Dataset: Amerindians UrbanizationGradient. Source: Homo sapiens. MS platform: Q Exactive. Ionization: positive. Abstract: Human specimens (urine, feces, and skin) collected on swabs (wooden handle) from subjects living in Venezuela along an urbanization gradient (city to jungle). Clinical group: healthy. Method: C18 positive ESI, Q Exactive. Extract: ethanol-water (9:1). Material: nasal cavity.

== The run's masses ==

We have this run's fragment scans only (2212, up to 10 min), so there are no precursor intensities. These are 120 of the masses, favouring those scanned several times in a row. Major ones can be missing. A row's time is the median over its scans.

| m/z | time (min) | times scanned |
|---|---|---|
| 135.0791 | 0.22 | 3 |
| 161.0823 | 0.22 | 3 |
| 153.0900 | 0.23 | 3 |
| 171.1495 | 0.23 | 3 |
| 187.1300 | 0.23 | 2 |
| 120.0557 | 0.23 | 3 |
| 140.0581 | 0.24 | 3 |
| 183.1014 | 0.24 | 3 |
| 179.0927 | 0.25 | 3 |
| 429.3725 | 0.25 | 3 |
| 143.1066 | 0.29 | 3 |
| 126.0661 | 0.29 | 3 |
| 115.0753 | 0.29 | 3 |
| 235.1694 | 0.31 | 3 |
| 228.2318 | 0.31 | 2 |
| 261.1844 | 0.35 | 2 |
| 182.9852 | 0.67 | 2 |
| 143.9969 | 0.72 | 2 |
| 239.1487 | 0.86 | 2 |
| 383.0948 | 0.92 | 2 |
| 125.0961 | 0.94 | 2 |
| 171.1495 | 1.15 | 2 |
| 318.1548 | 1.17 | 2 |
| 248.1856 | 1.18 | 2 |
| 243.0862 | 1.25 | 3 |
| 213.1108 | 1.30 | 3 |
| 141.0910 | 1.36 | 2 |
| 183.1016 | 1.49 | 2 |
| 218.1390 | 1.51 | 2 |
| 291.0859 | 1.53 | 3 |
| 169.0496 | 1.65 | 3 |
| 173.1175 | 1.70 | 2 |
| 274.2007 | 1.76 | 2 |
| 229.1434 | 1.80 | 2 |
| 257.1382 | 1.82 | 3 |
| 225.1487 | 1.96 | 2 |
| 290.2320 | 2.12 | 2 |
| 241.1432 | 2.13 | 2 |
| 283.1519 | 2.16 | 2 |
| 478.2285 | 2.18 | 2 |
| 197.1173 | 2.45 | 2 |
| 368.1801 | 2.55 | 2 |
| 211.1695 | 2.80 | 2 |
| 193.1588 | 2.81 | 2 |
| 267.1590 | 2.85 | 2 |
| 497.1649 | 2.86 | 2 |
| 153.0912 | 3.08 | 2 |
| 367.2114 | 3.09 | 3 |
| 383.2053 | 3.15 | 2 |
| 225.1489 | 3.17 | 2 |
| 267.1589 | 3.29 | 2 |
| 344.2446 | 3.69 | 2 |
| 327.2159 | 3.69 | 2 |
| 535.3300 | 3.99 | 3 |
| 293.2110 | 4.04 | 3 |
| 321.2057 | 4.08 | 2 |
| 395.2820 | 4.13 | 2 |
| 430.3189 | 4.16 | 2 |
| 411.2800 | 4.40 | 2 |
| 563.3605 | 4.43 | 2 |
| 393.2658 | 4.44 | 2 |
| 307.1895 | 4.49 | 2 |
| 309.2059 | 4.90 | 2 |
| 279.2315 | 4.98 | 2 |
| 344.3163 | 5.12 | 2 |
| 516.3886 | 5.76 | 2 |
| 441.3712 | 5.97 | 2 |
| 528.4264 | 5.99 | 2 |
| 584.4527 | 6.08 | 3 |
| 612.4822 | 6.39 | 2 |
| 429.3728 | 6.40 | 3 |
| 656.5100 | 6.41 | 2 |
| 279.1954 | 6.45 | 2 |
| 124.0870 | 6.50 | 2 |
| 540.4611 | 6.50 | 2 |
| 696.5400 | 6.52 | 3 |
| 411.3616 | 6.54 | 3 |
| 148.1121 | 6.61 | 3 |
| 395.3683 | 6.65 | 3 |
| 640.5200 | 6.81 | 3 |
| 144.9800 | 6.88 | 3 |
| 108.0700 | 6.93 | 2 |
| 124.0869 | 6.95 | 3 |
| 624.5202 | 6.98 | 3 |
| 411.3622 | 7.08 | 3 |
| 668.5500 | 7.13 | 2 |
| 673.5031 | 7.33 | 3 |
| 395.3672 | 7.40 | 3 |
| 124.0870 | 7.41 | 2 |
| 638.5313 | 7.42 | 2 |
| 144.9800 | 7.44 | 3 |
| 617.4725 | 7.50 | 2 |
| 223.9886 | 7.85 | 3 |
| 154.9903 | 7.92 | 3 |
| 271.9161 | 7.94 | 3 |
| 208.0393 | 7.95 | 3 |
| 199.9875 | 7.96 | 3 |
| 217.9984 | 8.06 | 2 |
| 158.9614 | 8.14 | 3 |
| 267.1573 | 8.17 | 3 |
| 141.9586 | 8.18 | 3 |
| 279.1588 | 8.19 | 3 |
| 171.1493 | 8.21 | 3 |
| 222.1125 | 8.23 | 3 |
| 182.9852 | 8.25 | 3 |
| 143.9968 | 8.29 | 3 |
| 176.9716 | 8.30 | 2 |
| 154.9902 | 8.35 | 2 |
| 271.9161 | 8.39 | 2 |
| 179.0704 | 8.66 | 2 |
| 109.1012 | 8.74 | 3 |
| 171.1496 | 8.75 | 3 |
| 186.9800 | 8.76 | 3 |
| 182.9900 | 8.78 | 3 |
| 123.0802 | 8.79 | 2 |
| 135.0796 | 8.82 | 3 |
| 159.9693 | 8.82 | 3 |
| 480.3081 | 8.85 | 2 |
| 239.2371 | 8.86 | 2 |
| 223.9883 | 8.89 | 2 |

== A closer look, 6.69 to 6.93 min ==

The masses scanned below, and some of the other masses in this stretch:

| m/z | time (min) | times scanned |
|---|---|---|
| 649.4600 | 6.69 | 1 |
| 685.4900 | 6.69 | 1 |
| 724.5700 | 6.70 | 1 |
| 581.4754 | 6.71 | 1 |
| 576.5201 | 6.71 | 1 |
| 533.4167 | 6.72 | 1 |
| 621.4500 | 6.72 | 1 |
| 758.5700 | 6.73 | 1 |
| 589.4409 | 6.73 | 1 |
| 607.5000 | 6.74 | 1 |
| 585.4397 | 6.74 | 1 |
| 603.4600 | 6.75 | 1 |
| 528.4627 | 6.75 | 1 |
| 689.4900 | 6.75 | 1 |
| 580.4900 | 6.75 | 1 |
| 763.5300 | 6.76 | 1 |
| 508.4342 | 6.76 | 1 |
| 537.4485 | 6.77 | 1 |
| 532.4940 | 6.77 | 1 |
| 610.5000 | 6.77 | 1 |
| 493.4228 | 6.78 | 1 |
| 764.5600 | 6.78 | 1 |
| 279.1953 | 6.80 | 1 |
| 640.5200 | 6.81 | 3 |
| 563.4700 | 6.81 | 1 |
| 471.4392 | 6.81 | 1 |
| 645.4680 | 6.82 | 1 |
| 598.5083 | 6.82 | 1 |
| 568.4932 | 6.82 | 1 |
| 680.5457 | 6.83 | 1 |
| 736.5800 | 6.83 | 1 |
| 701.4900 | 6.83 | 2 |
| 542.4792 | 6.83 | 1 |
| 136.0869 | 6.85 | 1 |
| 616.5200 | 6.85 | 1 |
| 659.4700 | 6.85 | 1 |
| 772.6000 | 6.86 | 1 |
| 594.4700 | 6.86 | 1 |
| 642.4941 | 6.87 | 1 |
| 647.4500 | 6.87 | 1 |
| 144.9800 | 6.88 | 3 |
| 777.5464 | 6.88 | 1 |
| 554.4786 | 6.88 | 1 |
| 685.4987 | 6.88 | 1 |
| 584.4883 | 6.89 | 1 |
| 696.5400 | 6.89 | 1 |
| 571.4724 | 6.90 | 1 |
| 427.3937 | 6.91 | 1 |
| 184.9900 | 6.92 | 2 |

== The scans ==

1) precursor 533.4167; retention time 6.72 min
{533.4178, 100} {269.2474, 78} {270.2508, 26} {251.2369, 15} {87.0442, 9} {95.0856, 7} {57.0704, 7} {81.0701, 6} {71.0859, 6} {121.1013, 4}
Small ions: 95.0856 C7H11+, 87.0442 C4H7O2+, 81.0701 C6H9+, 71.0859 C5H11+, 57.0704 C4H9+. No formula scored well. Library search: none.

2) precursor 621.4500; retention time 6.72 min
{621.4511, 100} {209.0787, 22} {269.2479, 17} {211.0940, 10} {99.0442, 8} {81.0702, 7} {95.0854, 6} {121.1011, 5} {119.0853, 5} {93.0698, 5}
Tentative composition C38H62NaO5+. Another ion of the same compound would help confirm this. (p = 0.69).
Peak assignments:
  621.4511 precursor
  269.2479 C17H33O2+
  211.0940 C9H16NaO4+
  209.0787 C9H14NaO4+
  119.0853 C9H11+
  99.0442 C5H7O2+
  95.0854 C7H11+
  93.0698 C7H9+
  81.0702 C6H9+

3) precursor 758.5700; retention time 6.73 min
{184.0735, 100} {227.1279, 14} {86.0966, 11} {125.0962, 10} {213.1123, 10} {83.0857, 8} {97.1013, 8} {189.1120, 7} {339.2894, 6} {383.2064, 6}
Level 3: PC 34:2 | C42H80NO8P | [M+H]+. Only the total of carbons and double bonds is known.
Peak assignments:
  339.2894 C21H39O3+
  227.1279 C12H19O4+
  213.1123 C11H17O4+
  189.1120 C9H17O4+
  184.0735 C5H15NO4P+
  97.1013 C7H13+
  86.0966 C5H12N+
  83.0857 C6H11+

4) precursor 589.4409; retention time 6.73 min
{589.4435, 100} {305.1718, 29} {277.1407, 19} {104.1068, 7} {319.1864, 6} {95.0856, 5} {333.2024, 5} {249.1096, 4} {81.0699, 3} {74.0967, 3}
Small ions: 104.1068 C5H14NO+, 95.0856 C7H11+, 81.0699 C6H9+, 74.0967 C4H12N+. Candidate ion formulas, none certain: C31H61N2O8+ 0.20. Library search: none.

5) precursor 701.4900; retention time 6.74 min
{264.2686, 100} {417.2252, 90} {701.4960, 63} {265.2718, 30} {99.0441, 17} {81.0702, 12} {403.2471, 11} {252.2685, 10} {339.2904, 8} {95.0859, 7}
Small ions: 95.0859 C7H11+, 81.0702 C6H9+. No formula scored well. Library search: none.

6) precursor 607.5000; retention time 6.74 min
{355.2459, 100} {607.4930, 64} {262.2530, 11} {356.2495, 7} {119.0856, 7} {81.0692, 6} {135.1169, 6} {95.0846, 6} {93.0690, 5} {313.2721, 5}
Small ions: 135.1169 C10H15+, 119.0856 C9H11+, 81.0692 C6H9+. No formula scored well. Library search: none.

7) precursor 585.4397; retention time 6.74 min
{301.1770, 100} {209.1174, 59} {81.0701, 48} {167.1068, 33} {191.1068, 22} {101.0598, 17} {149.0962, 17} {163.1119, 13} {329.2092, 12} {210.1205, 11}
Small ions: 81.0701 C6H9+. No formula scored well. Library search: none.

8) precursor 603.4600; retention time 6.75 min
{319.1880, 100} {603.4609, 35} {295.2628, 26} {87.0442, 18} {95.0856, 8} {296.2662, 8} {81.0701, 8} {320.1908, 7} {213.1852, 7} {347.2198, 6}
Tentative composition C35H64NaO6+. This spectrum alone may not be enough to confirm it. (p = 0.54).
Peak assignments:
  603.4609 precursor
  347.2198 C19H32NaO4+
  319.1880 C17H28NaO4+
  213.1852 C13H25O2+
  95.0856 C7H11+
  87.0442 C4H7O2+
  81.0701 C6H9+

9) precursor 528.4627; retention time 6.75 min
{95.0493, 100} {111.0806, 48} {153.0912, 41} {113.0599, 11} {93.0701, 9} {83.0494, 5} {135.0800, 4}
The ion is best explained as C31H62NO5+.
Peak assignments:
  153.0912 C9H13O2+
  113.0599 C6H9O2+
  111.0806 C7H11O+
  95.0493 C6H7O+
  93.0701 C7H9+
  83.0494 C5H7O+

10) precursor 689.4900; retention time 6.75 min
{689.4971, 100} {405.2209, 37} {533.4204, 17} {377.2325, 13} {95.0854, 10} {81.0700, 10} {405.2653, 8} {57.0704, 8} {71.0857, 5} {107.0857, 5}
Small ions: 107.0857 C8H11+, 95.0854 C7H11+, 81.0700 C6H9+, 71.0857 C5H11+, 57.0704 C4H9+. Candidate ion formulas, none certain: C41H70O6P+ 0.45. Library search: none.

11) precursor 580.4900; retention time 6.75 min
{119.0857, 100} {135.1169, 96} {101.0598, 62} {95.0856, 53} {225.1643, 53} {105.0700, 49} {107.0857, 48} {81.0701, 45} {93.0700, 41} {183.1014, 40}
Tentative composition C33H67NNaO5+. Another ion of the same compound would help confirm this. (p = 0.71).
Peak assignments:
  225.1643 C17H21+
  183.1014 C10H15O3+
  135.1169 C10H15+
  119.0857 C9H11+
  107.0857 C8H11+
  105.0700 C8H9+
  101.0598 C5H9O2+
  95.0856 C7H11+
  93.0700 C7H9+
  81.0701 C6H9+

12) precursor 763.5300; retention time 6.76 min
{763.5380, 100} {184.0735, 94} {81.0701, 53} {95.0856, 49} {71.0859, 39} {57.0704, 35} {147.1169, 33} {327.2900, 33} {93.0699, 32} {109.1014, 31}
Small ions: 147.1169 C11H15+, 109.1014 C8H13+, 95.0856 C7H11+, 93.0699 C7H9+, 81.0701 C6H9+, 71.0859 C5H11+, 57.0704 C4H9+. No formula scored well. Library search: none.

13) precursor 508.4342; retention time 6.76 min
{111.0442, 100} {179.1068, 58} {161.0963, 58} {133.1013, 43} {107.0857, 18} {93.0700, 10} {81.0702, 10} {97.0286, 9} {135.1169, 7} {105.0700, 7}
Ion C31H58NO4+, likely [M+NH4]+ of C31H54O4; structure open. (p = 0.84).
Peak assignments:
  179.1068 C11H15O2+
  161.0963 C11H13O+
  135.1169 C10H15+
  111.0442 C6H7O2+
  107.0857 C8H11+
  105.0700 C8H9+
  97.0286 C5H5O2+
  93.0700 C7H9+
  81.0702 C6H9+

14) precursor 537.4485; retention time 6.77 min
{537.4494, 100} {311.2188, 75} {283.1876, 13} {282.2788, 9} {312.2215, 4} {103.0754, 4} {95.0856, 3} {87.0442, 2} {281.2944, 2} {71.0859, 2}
Candidate ion formulas, none certain: C31H62NaO5+ 0.09. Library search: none.

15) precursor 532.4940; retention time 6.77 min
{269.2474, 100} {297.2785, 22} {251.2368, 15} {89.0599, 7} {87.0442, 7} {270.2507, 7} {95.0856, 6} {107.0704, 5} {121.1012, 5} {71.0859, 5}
Tentative composition C31H66NO5+. Another ion of the same compound would help confirm this. (p = 0.70).
Peak assignments:
  269.2474 C17H33O2+
  251.2368 C17H31O+
  107.0704 C4H11O3+
  95.0856 C7H11+
  87.0442 C4H7O2+
  71.0859 C5H11+

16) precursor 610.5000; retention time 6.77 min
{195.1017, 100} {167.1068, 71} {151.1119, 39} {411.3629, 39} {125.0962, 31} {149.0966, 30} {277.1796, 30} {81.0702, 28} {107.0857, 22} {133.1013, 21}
Small ions: 149.0966 C10H13O+, 107.0857 C8H11+, 81.0702 C6H9+. No formula scored well. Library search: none.

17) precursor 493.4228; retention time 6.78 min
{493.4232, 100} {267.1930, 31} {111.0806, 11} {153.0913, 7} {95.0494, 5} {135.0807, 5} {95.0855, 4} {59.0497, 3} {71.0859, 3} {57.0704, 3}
Small ions: 135.0807 C9H11O+, 95.0855 C7H11+, 95.0494 C6H7O+, 71.0859 C5H11+, 59.0497 C3H7O+, 57.0704 C4H9+. Candidate ion formulas, none certain: C29H58NaO4+ 0.14. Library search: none.

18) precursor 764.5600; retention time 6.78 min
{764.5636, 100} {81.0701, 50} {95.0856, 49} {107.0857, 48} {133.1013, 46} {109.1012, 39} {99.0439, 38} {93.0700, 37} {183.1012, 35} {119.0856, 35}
[M+H]+ of PC O-36:6, C44H78NO7P (rule-based lipid annotation). Only the total of carbons and double bonds is known.
Peak assignments:
  764.5636 precursor
  183.1012 C10H15O3+
  119.0856 C9H11+
  109.1012 C8H13+
  107.0857 C8H11+
  99.0439 C5H7O2+
  95.0856 C7H11+
  93.0700 C7H9+
  81.0701 C6H9+

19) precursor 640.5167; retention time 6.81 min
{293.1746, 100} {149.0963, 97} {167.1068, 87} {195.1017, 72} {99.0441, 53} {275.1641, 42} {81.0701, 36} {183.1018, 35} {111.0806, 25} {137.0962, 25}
Tentative composition C37H70NO7+. Another ion of the same compound would help confirm this. (p = 0.52).
Peak assignments:
  293.1746 C17H25O4+
  275.1641 C17H23O3+
  195.1017 C11H15O3+
  183.1018 C10H15O3+
  167.1068 C10H15O2+
  149.0963 C10H13O+
  137.0962 C9H13O+
  111.0806 C7H11O+
  99.0441 C5H7O2+
  81.0701 C6H9+

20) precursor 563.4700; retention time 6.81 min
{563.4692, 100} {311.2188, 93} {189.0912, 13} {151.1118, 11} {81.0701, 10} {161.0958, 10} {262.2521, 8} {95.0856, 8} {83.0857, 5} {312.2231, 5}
Small ions: 95.0856 C7H11+, 83.0857 C6H11+, 81.0701 C6H9+. No formula scored well. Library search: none.

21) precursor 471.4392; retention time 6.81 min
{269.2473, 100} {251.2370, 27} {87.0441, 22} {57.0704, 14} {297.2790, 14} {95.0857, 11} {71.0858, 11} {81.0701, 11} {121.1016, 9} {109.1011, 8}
Candidate ion formulas, none certain: C29H59O4+ 0.58. The first would be C29H58O4 as [M+H]+. Assuming C29H59O4+: assigned product ions: 297.2790 C19H37O2+, 269.2473 C17H33O2+, 251.2370 C17H31O+, 109.1011 C8H13+, 95.0857 C7H11+, 87.0441 C4H7O2+, 81.0701 C6H9+, 71.0858 C5H11+, 57.0704 C4H9+. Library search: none.

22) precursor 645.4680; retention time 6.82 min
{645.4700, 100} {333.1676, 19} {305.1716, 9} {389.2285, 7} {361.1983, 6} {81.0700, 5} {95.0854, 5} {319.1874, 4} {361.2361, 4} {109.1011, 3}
Tentative composition C37H66NaO7+. (p = 0.59).
Peak assignments:
  645.4700 precursor
  389.2285 C21H34NaO5+
  361.1983 C19H30NaO5+
  333.1676 C17H26NaO5+
  319.1874 C17H28NaO4+
  305.1716 C16H26NaO4+
  109.1011 C8H13+
  95.0854 C7H11+
  81.0700 C6H9+

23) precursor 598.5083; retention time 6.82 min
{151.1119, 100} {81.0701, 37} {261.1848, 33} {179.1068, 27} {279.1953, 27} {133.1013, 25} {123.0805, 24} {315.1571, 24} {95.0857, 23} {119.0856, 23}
Small ions: 119.0856 C9H11+, 95.0857 C7H11+, 81.0701 C6H9+. No formula scored well. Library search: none.

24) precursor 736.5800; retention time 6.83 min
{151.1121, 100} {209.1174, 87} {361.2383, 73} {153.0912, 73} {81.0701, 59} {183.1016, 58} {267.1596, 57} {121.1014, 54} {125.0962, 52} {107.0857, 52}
Small ions: 151.1121 C10H15O+, 107.0857 C8H11+, 81.0701 C6H9+. No formula scored well. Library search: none.

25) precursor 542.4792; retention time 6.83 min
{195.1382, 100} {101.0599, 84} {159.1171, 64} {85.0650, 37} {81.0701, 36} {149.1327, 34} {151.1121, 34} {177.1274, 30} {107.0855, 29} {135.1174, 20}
Candidate ion formulas, none certain: C32H64NO5+ 0.89. The first would be C32H60O5 as [M+NH4]+. Assuming C32H64NO5+: assigned ions: 195.1382 C12H19O2+, 177.1274 C12H17O+, 159.1171 C12H15+, 151.1121 C10H15O+, 149.1327 C11H17+, 135.1174 C10H15+, 107.0855 C8H11+, 101.0599 C5H9O2+, 85.0650 C5H9O+, 81.0701 C6H9+. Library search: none.

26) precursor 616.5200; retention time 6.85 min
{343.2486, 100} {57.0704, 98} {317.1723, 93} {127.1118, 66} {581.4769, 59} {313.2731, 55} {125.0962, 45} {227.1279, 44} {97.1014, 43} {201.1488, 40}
Small ions: 97.1014 C7H13+, 57.0704 C4H9+. No formula scored well. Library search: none.

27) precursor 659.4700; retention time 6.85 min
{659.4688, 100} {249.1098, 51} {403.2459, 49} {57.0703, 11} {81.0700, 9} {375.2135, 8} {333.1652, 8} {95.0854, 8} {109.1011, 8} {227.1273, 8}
Small ions: 109.1011 C8H13+, 95.0854 C7H11+, 81.0700 C6H9+, 57.0703 C4H9+. No formula scored well. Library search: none.

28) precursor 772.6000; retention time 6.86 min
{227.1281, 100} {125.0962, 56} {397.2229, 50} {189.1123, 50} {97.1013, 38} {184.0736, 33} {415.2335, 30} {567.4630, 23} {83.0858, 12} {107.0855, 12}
Small ions: 107.0855 C8H11+, 97.1013 C7H13+, 83.0858 C6H11+. No formula scored well. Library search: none.

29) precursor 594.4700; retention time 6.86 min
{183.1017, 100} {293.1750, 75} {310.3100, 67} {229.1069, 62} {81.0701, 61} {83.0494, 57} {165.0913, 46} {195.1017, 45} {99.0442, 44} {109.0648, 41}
Small ions: 83.0494 C5H7O+, 81.0701 C6H9+. Candidate ion formulas, none certain: C35H64NO6+ 0.35. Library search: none.

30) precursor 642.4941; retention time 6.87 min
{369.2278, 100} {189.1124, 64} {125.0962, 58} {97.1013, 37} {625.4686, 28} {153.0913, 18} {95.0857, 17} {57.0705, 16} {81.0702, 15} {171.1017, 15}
Ion C36H68NO8+, likely [M+NH4]+ of C36H64O8; structure open. Another ion of the same compound would help confirm this. (p = 0.77).
Peak assignments:
  625.4686 C36H65O8+
  369.2278 C20H33O6+
  189.1124 C9H17O4+
  171.1017 C9H15O3+
  153.0913 C9H13O2+
  97.1013 C7H13+
  95.0857 C7H11+
  81.0702 C6H9+
  57.0705 C4H9+

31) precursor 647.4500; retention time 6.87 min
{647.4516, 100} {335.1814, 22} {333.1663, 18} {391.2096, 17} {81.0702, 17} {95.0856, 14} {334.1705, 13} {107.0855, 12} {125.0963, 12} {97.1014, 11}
Comes out with scan 30, and together they fit one molecule, C36H64O8, as [M+NH4]+ there and [M+Na]+ here. The ion is then C36H64NaO8+.
Peak assignments:
  647.4516 precursor
  391.2096 C20H32NaO6+
  333.1663 C17H26NaO5+
  107.0855 C8H11+
  97.1014 C7H13+
  95.0856 C7H11+
  81.0702 C6H9+

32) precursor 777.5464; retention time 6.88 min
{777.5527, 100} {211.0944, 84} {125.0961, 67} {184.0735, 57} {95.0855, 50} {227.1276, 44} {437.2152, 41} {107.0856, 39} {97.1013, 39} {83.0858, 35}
Small ions: 107.0856 C8H11+, 97.1013 C7H13+, 95.0855 C7H11+, 83.0858 C6H11+. No formula scored well. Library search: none.

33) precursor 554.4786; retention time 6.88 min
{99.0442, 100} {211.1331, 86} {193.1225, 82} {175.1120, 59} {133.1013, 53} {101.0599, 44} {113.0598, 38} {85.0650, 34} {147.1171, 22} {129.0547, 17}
Tentative composition C33H64NO5+. (p = 0.85). Class: Carboxylic acids and derivatives. This scan alone may not settle the call.
Peak assignments:
  211.1331 C12H19O3+
  193.1225 C12H17O2+
  175.1120 C12H15O+
  147.1171 C11H15+
  129.0547 C6H9O3+
  113.0598 C6H9O2+
  101.0599 C5H9O2+
  99.0442 C5H7O2+
  85.0650 C5H9O+

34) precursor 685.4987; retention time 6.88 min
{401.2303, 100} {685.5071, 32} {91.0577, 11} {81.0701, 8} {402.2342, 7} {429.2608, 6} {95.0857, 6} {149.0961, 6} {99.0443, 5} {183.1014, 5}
Small ions: 99.0443 C5H7O2+, 95.0857 C7H11+, 81.0701 C6H9+. Candidate ion formulas, none certain: C37H69N2O9+ 0.28. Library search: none.

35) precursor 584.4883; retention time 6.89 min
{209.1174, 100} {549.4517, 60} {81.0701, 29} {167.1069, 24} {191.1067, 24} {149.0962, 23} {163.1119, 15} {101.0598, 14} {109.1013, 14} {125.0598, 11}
Neutral losses: H2O + NH3 to 549.4517. Candidate ion formulas, none certain: C34H66NO6+ 0.86. The first would be C34H62O6 as [M+NH4]+. Assuming C34H66NO6+: assigned product ions: 549.4517 C34H61O5+, 209.1174 C12H17O3+, 191.1067 C12H15O2+, 167.1069 C10H15O2+, 163.1119 C11H15O+, 149.0962 C10H13O+, 125.0598 C7H9O2+, 109.1013 C8H13+, 101.0598 C5H9O2+, 81.0701 C6H9+. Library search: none.

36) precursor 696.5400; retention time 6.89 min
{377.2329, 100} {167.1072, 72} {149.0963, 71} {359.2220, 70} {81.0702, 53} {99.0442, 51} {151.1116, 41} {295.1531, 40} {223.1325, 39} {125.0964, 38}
Candidate ion formulas, none certain: C40H74NO8+ 0.81. The first would be C40H73NO8 as [M+H]+. Assuming C40H74NO8+: peaks explained: 377.2329 C22H33O5+, 359.2220 C22H31O4+, 295.1531 C16H23O5+, 223.1325 C13H19O3+, 167.1072 C10H15O2+, 151.1116 C10H15O+, 149.0963 C10H13O+, 99.0442 C5H7O2+, 81.0702 C6H9+. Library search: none.

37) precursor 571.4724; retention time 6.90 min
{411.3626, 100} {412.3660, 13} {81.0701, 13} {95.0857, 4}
Tentative composition C37H63O4+. This spectrum alone may not be enough to confirm it. (p = 0.62).
Peak assignments:
  411.3626 C29H47O+
  81.0701 C6H9+

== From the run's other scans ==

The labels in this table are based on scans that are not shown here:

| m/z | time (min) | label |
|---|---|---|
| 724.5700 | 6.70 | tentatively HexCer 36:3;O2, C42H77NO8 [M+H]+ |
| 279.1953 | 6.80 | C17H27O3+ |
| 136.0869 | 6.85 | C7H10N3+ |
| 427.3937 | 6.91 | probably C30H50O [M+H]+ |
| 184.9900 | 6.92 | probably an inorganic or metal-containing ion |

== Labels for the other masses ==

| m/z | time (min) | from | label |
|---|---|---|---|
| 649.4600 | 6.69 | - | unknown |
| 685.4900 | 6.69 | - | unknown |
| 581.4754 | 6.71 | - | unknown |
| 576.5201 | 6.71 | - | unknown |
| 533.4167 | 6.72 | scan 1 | unknown |
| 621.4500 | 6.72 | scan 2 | tentatively C38H62NaO5+ |
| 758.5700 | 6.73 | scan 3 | PC 34:2, C42H80NO8P [M+H]+ |
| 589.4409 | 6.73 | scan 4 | unknown |
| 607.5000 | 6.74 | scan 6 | unknown |
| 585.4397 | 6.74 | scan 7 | unknown |
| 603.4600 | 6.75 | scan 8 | tentatively C35H64NaO6+ |
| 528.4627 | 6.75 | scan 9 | C31H62NO5+ |
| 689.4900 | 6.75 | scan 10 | unknown |
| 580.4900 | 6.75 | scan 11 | tentatively C33H67NNaO5+ |
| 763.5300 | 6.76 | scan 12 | unknown |
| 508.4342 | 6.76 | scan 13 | probably C31H54O4 [M+NH4]+ |
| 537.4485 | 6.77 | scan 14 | unknown |
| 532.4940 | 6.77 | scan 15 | tentatively C31H66NO5+ |
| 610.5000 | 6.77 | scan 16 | unknown |
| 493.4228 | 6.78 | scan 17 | unknown |
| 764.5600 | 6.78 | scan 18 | PC O-36:6, C44H78NO7P [M+H]+ |
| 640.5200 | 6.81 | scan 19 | tentatively C37H70NO7+ |
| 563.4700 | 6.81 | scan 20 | unknown |
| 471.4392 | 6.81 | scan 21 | unknown |
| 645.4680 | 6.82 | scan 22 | tentatively C37H66NaO7+ |
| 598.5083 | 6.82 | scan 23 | unknown |
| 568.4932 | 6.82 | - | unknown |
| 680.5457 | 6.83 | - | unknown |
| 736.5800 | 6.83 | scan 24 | unknown |
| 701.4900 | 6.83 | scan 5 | unknown |
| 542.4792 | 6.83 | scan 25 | unknown |
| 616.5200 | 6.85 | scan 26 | unknown |
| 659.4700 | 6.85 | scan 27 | unknown |
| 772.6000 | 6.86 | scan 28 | unknown |
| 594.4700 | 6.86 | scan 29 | unknown |
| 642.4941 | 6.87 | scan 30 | probably C36H64O8 [M+NH4]+ |
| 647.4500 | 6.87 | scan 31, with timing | probably [M+Na]+ of the molecule that gives 642.4941 (C36H64O8) |
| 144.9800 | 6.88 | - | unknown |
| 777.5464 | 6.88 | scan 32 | unknown |
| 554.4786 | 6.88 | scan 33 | tentatively C33H64NO5+ |
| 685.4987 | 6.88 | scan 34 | unknown |
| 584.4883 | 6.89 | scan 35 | unknown |
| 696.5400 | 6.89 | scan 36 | unknown |
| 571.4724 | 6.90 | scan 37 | tentatively C37H63O4+ |

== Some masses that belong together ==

- At 6.87 min, 2 masses probably come from one molecule, C36H64O8: 642.4941 [M+NH4]+ and 647.4500 [M+Na]+.